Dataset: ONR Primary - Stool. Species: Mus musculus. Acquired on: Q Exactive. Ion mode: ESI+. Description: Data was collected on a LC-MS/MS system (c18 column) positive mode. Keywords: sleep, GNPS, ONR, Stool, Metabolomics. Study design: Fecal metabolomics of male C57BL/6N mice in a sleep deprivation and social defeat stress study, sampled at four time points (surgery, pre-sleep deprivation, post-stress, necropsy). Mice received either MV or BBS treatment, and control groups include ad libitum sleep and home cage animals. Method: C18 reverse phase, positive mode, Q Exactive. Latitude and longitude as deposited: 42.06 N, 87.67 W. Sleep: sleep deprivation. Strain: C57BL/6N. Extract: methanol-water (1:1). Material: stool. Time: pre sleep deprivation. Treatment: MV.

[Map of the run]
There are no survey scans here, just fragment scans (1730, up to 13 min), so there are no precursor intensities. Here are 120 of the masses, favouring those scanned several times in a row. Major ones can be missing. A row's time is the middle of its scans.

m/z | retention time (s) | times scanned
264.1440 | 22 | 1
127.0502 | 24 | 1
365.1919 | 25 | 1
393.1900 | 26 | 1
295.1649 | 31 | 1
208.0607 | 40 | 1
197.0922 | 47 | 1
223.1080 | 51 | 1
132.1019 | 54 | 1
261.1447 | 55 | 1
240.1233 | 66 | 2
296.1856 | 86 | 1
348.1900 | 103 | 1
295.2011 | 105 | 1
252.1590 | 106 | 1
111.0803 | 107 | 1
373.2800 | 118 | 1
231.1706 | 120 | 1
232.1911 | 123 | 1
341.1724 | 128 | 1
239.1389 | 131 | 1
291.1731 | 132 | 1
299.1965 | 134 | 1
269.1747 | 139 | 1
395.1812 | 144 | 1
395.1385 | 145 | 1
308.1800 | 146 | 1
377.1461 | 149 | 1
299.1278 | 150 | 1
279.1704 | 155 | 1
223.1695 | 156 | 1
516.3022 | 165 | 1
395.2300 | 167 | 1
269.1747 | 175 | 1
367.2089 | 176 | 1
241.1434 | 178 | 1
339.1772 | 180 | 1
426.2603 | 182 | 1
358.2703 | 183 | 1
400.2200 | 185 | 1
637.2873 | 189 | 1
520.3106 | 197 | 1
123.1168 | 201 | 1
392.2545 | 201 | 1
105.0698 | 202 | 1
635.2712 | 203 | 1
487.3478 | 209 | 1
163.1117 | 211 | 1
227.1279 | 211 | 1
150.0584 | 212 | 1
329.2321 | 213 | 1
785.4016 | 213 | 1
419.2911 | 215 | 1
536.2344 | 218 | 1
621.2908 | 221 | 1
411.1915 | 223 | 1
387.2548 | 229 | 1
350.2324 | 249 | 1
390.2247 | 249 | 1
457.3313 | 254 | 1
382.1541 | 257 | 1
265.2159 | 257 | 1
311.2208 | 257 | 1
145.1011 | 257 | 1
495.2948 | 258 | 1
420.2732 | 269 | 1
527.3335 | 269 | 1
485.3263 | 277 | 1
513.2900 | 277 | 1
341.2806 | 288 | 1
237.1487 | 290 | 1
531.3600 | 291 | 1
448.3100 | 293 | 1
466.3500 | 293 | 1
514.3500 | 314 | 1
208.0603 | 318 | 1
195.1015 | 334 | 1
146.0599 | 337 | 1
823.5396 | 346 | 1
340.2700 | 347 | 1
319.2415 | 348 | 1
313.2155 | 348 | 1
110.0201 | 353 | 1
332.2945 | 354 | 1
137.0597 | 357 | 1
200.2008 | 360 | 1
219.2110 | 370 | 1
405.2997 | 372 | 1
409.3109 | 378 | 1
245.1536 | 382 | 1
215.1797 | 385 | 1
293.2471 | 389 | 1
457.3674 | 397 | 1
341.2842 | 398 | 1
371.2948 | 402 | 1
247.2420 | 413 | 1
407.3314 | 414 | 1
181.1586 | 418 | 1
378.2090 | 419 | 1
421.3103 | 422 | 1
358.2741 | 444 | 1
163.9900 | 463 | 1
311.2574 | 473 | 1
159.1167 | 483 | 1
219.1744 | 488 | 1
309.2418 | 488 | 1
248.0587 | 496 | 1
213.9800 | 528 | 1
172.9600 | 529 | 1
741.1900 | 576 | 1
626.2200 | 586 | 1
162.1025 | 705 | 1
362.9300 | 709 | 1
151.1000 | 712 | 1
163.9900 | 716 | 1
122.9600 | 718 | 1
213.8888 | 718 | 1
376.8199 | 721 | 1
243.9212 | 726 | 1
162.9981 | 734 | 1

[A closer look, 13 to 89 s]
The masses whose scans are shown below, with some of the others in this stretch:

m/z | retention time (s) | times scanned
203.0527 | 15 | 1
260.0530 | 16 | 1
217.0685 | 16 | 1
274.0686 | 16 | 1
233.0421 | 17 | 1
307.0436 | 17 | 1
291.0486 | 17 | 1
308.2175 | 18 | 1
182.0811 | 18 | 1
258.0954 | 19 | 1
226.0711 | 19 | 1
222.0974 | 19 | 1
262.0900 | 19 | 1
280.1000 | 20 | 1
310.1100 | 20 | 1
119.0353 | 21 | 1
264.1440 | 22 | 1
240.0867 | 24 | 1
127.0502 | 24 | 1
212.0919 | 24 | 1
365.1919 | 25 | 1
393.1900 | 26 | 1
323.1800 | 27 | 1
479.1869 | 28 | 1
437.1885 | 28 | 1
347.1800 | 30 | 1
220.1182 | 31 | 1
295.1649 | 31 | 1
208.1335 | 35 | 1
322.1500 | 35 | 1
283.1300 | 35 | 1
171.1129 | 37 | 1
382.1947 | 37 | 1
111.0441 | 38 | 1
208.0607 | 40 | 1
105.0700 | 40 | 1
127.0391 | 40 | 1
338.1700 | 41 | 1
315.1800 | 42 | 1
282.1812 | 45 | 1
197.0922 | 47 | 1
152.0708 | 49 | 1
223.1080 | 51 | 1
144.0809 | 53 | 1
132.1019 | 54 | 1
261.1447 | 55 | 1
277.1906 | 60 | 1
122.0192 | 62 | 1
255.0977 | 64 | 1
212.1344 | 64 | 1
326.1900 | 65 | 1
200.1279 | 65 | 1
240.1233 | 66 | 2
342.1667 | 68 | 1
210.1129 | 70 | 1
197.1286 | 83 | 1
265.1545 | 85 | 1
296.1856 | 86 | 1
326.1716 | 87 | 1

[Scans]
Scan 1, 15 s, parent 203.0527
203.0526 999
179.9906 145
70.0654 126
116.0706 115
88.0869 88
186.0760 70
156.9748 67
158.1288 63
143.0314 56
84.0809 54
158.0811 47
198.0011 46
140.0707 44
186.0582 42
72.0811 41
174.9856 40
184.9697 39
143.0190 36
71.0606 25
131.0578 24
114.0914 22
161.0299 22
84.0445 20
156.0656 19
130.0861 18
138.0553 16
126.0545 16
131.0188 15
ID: Losses from the precursor: C2H4O2 to 143.0314. By mass alone: 138.0553 C7H8NO2+, 84.0445 C4H6NO+, 71.0606 C3H7N2+.

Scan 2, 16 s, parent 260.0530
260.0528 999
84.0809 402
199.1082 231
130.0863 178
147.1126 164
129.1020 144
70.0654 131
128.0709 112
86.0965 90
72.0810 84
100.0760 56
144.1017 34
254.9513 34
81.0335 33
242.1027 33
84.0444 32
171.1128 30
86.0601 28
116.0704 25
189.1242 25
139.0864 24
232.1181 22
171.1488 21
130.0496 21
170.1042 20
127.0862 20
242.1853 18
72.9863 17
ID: Tentatively N-acetylglucosamine, CC(=O)NC1C(O)OC(CO)C(O)C1O or a related isomer (C8H15NO6, [M+K]+). Another ion of the same compound would help confirm this.
Assigned peaks:
  70.0654 = C4H8N+
  72.0810 = C4H10N+
  81.0335 = C5H5O+
  84.0444 = C4H6NO+
  84.0809 = C5H10N+
  86.0601 = C4H8NO+
  86.0965 = C5H12N+
  100.0760 = C5H10NO+
  116.0704 = C5H10NO2+
  128.0709 = C6H10NO2+
  130.0496 = C5H8NO3+
  130.0863 = C6H12NO2+
  260.0528 = C8H15KNO6+ (precursor)

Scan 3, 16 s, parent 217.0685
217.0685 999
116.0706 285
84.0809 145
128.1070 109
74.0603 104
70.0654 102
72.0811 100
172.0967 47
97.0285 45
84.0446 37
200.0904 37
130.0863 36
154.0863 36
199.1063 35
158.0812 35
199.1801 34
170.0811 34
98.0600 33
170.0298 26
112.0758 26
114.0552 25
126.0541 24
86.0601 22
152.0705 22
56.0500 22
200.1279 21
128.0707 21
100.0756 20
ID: By mass alone: 152.0705 C8H10NO2+, 114.0552 C5H8NO2+, 112.0758 C6H10NO+, 98.0600 C5H8NO+, 86.0601 C4H8NO+, 84.0446 C4H6NO+, 74.0603 C3H8NO+, 70.0654 C4H8N+, 56.0500 C3H6N+.

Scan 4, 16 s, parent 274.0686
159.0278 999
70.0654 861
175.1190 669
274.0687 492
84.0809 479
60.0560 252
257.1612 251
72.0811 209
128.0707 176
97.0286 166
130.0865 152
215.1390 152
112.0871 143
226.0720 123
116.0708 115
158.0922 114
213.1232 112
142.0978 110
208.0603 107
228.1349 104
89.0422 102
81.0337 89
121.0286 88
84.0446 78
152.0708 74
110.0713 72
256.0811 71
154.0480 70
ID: By mass alone: 158.0922 C6H12N3O2+, 152.0708 C8H10NO2+, 130.0865 C6H12NO2+, 128.0707 C6H10NO2+, 116.0708 C5H10NO2+, 112.0871 C5H10N3+, 110.0713 C5H8N3+, 97.0286 C5H5O2+, 84.0809 C5H10N+, 84.0446 C4H6NO+, 81.0337 C5H5O+, 72.0811 C4H10N+, 70.0654 C4H8N+.

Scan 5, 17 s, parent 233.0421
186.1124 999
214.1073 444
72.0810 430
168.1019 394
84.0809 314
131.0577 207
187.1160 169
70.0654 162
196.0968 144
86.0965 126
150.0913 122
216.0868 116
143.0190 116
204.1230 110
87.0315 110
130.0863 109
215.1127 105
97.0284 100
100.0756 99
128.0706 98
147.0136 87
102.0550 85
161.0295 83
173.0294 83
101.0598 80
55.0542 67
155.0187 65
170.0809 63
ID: By mass alone: 128.0706 C6H10NO2+, 102.0550 C4H8NO2+, 100.0756 C5H10NO+, 97.0284 C5H5O2+, 84.0809 C5H10N+, 72.0810 C4H10N+, 70.0654 C4H8N+, 55.0542 C4H7+.

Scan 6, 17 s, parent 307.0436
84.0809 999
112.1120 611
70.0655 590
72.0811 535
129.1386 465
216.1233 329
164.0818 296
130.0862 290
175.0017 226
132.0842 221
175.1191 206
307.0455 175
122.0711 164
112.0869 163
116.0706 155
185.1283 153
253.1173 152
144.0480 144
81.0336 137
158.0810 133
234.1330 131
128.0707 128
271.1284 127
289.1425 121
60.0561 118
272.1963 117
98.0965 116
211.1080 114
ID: Losses from the precursor: C5H8O4 to 175.0017. By mass alone: 130.0862 C6H12NO2+, 128.0707 C6H10NO2+, 122.0711 C6H8N3+, 116.0706 C5H10NO2+, 112.0869 C5H10N3+, 98.0965 C6H12N+, 84.0809 C5H10N+, 81.0336 C5H5O+, 72.0811 C4H10N+, 70.0655 C4H8N+.

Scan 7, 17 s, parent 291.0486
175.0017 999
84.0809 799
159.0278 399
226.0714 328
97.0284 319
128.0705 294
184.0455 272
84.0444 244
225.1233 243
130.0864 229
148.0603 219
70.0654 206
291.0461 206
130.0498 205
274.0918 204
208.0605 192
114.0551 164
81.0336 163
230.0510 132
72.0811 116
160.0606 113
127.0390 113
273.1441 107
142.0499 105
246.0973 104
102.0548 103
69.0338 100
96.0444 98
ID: By mass alone: 142.0499 C6H8NO3+, 130.0864 C6H12NO2+, 130.0498 C5H8NO3+, 128.0705 C6H10NO2+, 127.0390 C6H7O3+, 114.0551 C5H8NO2+, 102.0548 C4H8NO2+, 97.0284 C5H5O2+, 96.0444 C5H6NO+, 84.0809 C5H10N+, 84.0444 C4H6NO+, 81.0336 C5H5O+, 72.0811 C4H10N+, 70.0654 C4H8N+, 69.0338 C4H5O+. Formula candidates: C8H12N4O6P+ 0.10.

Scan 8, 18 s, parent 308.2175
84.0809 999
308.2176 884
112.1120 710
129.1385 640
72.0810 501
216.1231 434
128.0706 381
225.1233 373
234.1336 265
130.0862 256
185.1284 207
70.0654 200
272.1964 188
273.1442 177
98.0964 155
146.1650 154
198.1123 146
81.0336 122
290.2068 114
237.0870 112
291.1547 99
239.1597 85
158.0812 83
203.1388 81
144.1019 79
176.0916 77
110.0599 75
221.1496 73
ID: C13H30N3O5+; most likely C13H29N3O5 as [M+H]+. No structure assigned. This scan alone may not settle the call.
Assigned peaks:
  70.0654 = C4H8N+
  72.0810 = C4H10N+
  81.0336 = C5H5O+
  84.0809 = C5H10N+
  98.0964 = C6H12N+
  110.0599 = C6H8NO+
  112.1120 = C7H14N+
  128.0706 = C6H10NO2+
  129.1385 = C7H17N2+
  130.0862 = C6H12NO2+
  144.1019 = C7H14NO2+
  146.1650 = C7H20N3+
  158.0812 = C7H12NO3+
  176.0916 = C7H14NO4+
  198.1123 = C10H16NO3+
  203.1388 = C9H19N2O3+
  216.1231 = C10H18NO4+
  221.1496 = C9H21N2O4+
  234.1336 = C10H20NO5+
  239.1597 = C9H23N2O5+
  272.1964 = C13H26N3O3+
  290.2068 = C13H28N3O4+
  308.2176 = C13H30N3O5+ (precursor)

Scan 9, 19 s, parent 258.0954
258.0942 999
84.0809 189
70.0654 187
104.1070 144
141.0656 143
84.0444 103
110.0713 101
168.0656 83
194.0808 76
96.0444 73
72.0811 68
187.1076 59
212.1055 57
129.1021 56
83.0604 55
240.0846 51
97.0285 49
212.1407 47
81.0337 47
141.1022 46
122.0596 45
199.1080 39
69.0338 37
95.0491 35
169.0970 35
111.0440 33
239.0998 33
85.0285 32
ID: C9H17NNaO6+; most likely C9H17NO6 as [M+Na]+. No structure assigned. Another ion of the same compound would help confirm this.
Assigned peaks:
  69.0338 = C4H5O+
  70.0654 = C4H8N+
  72.0811 = C4H10N+
  81.0337 = C5H5O+
  84.0444 = C4H6NO+
  84.0809 = C5H10N+
  85.0285 = C4H5O2+
  95.0491 = C6H7O+
  96.0444 = C5H6NO+
  97.0285 = C5H5O2+
  104.1070 = C5H14NO+
  111.0440 = C6H7O2+
  122.0596 = C7H8NO+
  168.0656 = C8H10NO3+
  240.0846 = C9H15NNaO5+
  258.0942 = C9H17NNaO6+ (precursor)

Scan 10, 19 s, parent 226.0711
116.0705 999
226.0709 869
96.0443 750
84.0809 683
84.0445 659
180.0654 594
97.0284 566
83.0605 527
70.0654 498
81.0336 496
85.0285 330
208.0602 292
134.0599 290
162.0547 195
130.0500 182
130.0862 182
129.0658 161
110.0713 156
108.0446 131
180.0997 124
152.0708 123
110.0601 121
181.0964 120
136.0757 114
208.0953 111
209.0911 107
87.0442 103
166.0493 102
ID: Composition C10H12NO5+; not identified further. Likely class: Carboxylic acids and derivatives.
Assigned peaks:
  70.0654 = C4H8N+
  81.0336 = C5H5O+
  84.0445 = C4H6NO+
  85.0285 = C4H5O2+
  87.0442 = C4H7O2+
  96.0443 = C5H6NO+
  97.0284 = C5H5O2+
  108.0446 = C6H6NO+
  110.0601 = C6H8NO+
  130.0500 = C5H8NO3+
  134.0599 = C8H8NO+
  136.0757 = C8H10NO+
  152.0708 = C8H10NO2+
  162.0547 = C9H8NO2+
  166.0493 = C8H8NO3+
  180.0654 = C9H10NO3+
  208.0602 = C10H10NO4+
  226.0709 = C10H12NO5+ (precursor)

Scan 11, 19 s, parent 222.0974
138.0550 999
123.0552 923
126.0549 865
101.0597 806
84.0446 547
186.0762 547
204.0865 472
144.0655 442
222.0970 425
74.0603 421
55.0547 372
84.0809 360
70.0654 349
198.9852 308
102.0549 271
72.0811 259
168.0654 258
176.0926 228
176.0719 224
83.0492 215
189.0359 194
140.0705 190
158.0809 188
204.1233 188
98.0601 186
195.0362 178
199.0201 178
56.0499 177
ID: Elutes with scan 2, and together they fit one molecule, C8H15NO6, as [M+K]+ there and [M+H]+ here. The ion is then C8H16NO6+.
Ranked candidates for C8H15NO6 [M+H]+:
  N-Acetyl-D-Mannosamine, CC(=O)NC(C=O)C(O)C(O)C(O)CO (0.11)
  N-acetylglucosamine, CC(=O)NC1C(O)OC(CO)C(O)C1O (0.10)
  CN(C=O)C1C(O)OC(CO)C(O)C1O (0.07)
  not listed (0.72)
Assigned peaks:
  55.0547 = C4H7+
  56.0499 = C3H6N+
  70.0654 = C4H8N+
  72.0811 = C4H10N+
  74.0603 = C3H8NO+
  83.0492 = C5H7O+
  84.0446 = C4H6NO+
  84.0809 = C5H10N+
  98.0601 = C5H8NO+
  101.0597 = C5H9O2+
  102.0549 = C4H8NO2+
  126.0549 = C6H8NO2+
  138.0550 = C7H8NO2+
  140.0705 = C7H10NO2+
  144.0655 = C6H10NO3+
  158.0809 = C7H12NO3+
  168.0654 = C8H10NO3+
  176.0926 = C7H14NO4+
  186.0762 = C8H12NO4+
  204.0865 = C8H14NO5+
  222.0970 = C8H16NO6+ (precursor)

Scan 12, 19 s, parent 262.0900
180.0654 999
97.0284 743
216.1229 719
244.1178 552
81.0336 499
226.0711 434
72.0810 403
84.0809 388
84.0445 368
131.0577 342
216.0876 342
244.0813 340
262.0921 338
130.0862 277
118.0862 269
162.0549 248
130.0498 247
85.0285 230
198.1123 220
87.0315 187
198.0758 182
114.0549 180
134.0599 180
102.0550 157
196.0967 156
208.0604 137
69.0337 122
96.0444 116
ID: Ion formula probably C8H17NNaO7+. Another ion of the same compound would help confirm this.
Assigned peaks:
  69.0337 = C4H5O+
  72.0810 = C4H10N+
  81.0336 = C5H5O+
  84.0445 = C4H6NO+
  84.0809 = C5H10N+
  85.0285 = C4H5O2+
  96.0444 = C5H6NO+
  97.0284 = C5H5O2+
  102.0550 = C4H8NO2+
  114.0549 = C5H8NO2+
  118.0862 = C5H12NO2+
  130.0498 = C5H8NO3+
  130.0862 = C6H12NO2+
  134.0599 = C8H8NO+
  262.0921 = C8H17NNaO7+ (precursor)

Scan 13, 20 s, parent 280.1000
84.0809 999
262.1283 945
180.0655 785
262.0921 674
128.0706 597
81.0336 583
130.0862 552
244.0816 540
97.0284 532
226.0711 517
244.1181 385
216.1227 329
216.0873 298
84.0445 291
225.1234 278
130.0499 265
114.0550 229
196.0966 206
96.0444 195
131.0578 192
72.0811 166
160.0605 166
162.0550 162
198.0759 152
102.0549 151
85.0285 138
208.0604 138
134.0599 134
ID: By mass alone: 130.0862 C6H12NO2+, 130.0499 C5H8NO3+, 128.0706 C6H10NO2+, 114.0550 C5H8NO2+, 102.0549 C4H8NO2+, 97.0284 C5H5O2+, 96.0444 C5H6NO+, 85.0285 C4H5O2+, 84.0809 C5H10N+, 84.0445 C4H6NO+, 81.0336 C5H5O+, 72.0811 C4H10N+.

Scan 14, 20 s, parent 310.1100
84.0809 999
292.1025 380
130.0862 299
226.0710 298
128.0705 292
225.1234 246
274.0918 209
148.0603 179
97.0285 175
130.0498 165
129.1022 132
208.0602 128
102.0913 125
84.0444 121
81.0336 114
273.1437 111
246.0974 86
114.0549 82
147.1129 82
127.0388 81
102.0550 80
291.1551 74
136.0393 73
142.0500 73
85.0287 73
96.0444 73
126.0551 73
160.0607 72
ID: By mass alone: 142.0500 C6H8NO3+, 130.0862 C6H12NO2+, 130.0498 C5H8NO3+, 126.0551 C6H8NO2+, 114.0549 C5H8NO2+, 102.0913 C5H12NO+, 102.0550 C4H8NO2+, 97.0285 C5H5O2+, 96.0444 C5H6NO+, 85.0287 C4H5O2+, 84.0809 C5H10N+, 84.0444 C4H6NO+, 81.0336 C5H5O+.

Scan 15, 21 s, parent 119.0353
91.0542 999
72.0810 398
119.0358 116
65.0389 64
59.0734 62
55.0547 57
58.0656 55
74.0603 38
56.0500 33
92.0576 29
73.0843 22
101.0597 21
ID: Composition C5H3N4+; not identified further. Another ion of the same compound would help confirm this. Some main peaks are unassigned, so the spectrum may be mixed.

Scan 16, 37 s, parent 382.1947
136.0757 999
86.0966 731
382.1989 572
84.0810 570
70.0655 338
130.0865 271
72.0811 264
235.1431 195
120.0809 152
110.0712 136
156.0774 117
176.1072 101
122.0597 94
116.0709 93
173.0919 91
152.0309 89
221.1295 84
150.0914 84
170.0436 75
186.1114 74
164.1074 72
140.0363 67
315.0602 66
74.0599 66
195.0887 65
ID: By mass alone: 173.0919 C7H13N2O3+, 164.1074 C10H14NO+, 150.0914 C9H12NO+, 136.0757 C8H10NO+, 130.0865 C6H12NO2+, 120.0809 C8H10N+, 116.0709 C5H10NO2+, 110.0712 C5H8N3+, 86.0966 C5H12N+, 84.0810 C5H10N+, 74.0599 C3H8NO+, 72.0811 C4H10N+, 70.0655 C4H8N+.

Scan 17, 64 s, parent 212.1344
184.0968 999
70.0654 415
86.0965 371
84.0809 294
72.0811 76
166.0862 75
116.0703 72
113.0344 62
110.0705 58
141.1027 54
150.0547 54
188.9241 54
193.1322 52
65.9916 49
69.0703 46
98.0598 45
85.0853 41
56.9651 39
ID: Unknown.

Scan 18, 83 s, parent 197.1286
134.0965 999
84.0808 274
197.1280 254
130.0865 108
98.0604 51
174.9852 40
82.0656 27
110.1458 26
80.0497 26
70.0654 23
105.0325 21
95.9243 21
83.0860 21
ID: [M+H]+ of C10H16N2O2, probably alpha-Amino-1H-pyrrole-1-hexanoic acid, NC(CCCCn1cccc1)C(=O)O. Likely class: Carboxylic acids and derivatives.
Ranked candidates for C10H16N2O2 [M+H]+:
  alpha-Amino-1H-pyrrole-1-hexanoic acid, NC(CCCCn1cccc1)C(=O)O (0.71)
  not listed (0.29)
Assigned peaks:
  84.0808 = C5H10N+
  98.0604 = C5H8NO+
  130.0865 = C6H12NO2+
  134.0965 = C9H12N+
  197.1280 = C10H17N2O2+ (precursor)

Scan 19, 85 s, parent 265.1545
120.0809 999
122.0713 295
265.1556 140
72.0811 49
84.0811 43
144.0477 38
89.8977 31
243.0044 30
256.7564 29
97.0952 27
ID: Likely Phenylalanylvaline, CC(C)C(NC(=O)C(N)Cc1ccccc1)C(=O)O or a close isomer (C14H20N2O3, [M+H]+). Likely class: Carboxylic acids and derivatives.
Assigned peaks:
  72.0811 = C4H10N+
  84.0811 = C5H10N+
  120.0809 = C8H10N+
  265.1556 = C14H21N2O3+ (precursor)

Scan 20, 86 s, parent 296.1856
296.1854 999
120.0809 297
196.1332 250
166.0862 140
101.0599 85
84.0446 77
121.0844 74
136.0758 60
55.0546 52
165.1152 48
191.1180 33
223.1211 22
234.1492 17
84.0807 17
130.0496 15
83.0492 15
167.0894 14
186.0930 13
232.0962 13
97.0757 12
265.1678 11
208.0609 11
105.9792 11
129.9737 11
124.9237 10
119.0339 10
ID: C16H26NO4+; most likely C16H25NO4 as [M+H]+. No structure assigned. This scan alone may not settle the call.
Assigned peaks:
  55.0546 = C4H7+
  83.0492 = C5H7O+
  84.0446 = C4H6NO+
  84.0807 = C5H10N+
  101.0599 = C5H9O2+
  120.0809 = C8H10N+
  130.0496 = C5H8NO3+
  136.0758 = C8H10NO+
  165.1152 = C10H15NO+•
  166.0862 = C9H12NO2+
  196.1332 = C11H18NO2+
  234.1492 = C14H20NO2+
  296.1854 = C16H26NO4+ (precursor)

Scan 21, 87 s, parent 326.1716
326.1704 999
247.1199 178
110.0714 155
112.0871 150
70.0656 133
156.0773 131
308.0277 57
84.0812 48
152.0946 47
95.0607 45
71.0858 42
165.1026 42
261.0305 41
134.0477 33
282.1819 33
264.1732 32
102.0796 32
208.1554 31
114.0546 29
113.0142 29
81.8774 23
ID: C15H24N3O5+; most likely C15H23N3O5 as [M+H]+. No structure assigned.
Ranked candidates for C15H23N3O5 [M+H]+:
  O=C(O)CCCCCCCC(=O)NC(Cc1cnc[nH]1)C(=O)O (in silico) (0.15)
  not listed (0.85)
Assigned peaks:
  70.0656 = C4H8N+
  71.0858 = C5H11+
  84.0812 = C5H10N+
  95.0607 = C5H7N2+
  110.0714 = C5H8N3+
  112.0871 = C5H10N3+
  114.0546 = C5H8NO2+
  134.0477 = C7H6N2O+•
  152.0946 = C8H12N2O+•
  156.0773 = C6H10N3O2+
  165.1026 = C9H13N2O+
  247.1199 = C14H17NO3+•
  282.1819 = C14H24N3O3+
  326.1704 = C15H24N3O5+ (precursor)

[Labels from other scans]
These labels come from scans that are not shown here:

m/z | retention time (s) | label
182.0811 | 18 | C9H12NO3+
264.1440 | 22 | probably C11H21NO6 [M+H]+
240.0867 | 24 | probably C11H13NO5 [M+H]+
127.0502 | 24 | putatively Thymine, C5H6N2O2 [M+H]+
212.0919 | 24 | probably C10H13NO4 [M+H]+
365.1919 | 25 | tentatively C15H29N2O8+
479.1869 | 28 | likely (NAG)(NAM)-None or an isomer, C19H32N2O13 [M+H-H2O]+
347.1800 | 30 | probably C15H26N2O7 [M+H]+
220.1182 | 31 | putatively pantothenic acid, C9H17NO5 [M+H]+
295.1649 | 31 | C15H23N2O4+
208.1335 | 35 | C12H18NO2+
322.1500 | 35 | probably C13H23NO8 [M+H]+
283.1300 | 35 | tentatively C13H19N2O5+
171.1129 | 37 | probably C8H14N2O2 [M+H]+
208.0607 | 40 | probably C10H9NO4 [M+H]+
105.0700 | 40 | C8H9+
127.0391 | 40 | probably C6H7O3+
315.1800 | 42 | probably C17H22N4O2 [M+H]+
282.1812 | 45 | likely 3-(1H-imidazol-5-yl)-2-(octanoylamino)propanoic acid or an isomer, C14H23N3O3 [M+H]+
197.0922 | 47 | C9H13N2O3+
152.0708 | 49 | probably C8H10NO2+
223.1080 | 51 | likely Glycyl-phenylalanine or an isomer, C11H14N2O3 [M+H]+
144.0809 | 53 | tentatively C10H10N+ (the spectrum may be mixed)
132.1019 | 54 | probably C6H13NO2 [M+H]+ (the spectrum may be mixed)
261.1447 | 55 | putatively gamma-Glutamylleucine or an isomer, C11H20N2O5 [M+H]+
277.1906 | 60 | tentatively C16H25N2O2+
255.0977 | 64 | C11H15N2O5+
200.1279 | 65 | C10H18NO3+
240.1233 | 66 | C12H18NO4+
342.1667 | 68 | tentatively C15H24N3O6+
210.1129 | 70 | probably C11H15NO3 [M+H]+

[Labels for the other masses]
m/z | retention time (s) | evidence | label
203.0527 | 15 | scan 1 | unlabelled
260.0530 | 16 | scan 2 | tentatively N-acetylglucosamine or an isomer, C8H15NO6 [M+K]+
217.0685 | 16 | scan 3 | unlabelled
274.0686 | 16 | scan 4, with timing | probably [M+K]+ of the molecule that gives 258.0954 (C9H17NO6)
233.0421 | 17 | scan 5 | unlabelled
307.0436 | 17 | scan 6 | unlabelled
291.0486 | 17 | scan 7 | unlabelled
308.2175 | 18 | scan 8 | probably C13H29N3O5 [M+H]+
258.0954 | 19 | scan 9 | probably C9H17NO6 [M+Na]+
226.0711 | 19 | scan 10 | C10H12NO5+
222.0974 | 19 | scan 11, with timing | probably [M+H]+ of the molecule that gives 260.0530 (tentatively N-acetylglucosamine or an isomer)
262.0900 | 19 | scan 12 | tentatively C8H17NNaO7+
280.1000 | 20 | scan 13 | unlabelled
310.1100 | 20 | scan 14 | unlabelled
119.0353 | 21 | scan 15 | probably C5H3N4+ (the spectrum may be mixed)
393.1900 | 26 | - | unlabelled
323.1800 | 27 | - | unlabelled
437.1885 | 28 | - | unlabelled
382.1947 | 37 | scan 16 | unlabelled
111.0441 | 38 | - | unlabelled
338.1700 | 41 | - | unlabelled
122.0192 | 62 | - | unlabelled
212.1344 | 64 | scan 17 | unlabelled
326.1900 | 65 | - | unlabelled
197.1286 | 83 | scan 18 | likely alpha-Amino-1H-pyrrole-1-hexanoic acid, C10H16N2O2 [M+H]+
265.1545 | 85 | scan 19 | likely Phenylalanylvaline or an isomer, C14H20N2O3 [M+H]+
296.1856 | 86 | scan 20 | probably C16H25NO4 [M+H]+
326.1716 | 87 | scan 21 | probably C15H23N3O5 [M+H]+

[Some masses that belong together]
- At 16 s, 2 masses probably come from one molecule, tentatively N-acetylglucosamine or an isomer (C8H15NO6): 260.0530 [M+K]+ and 222.0974 [M+H]+.
- At 19 s, 2 masses probably come from one molecule, C9H17NO6: 258.0954 [M+Na]+ and 274.0686 [M+K]+.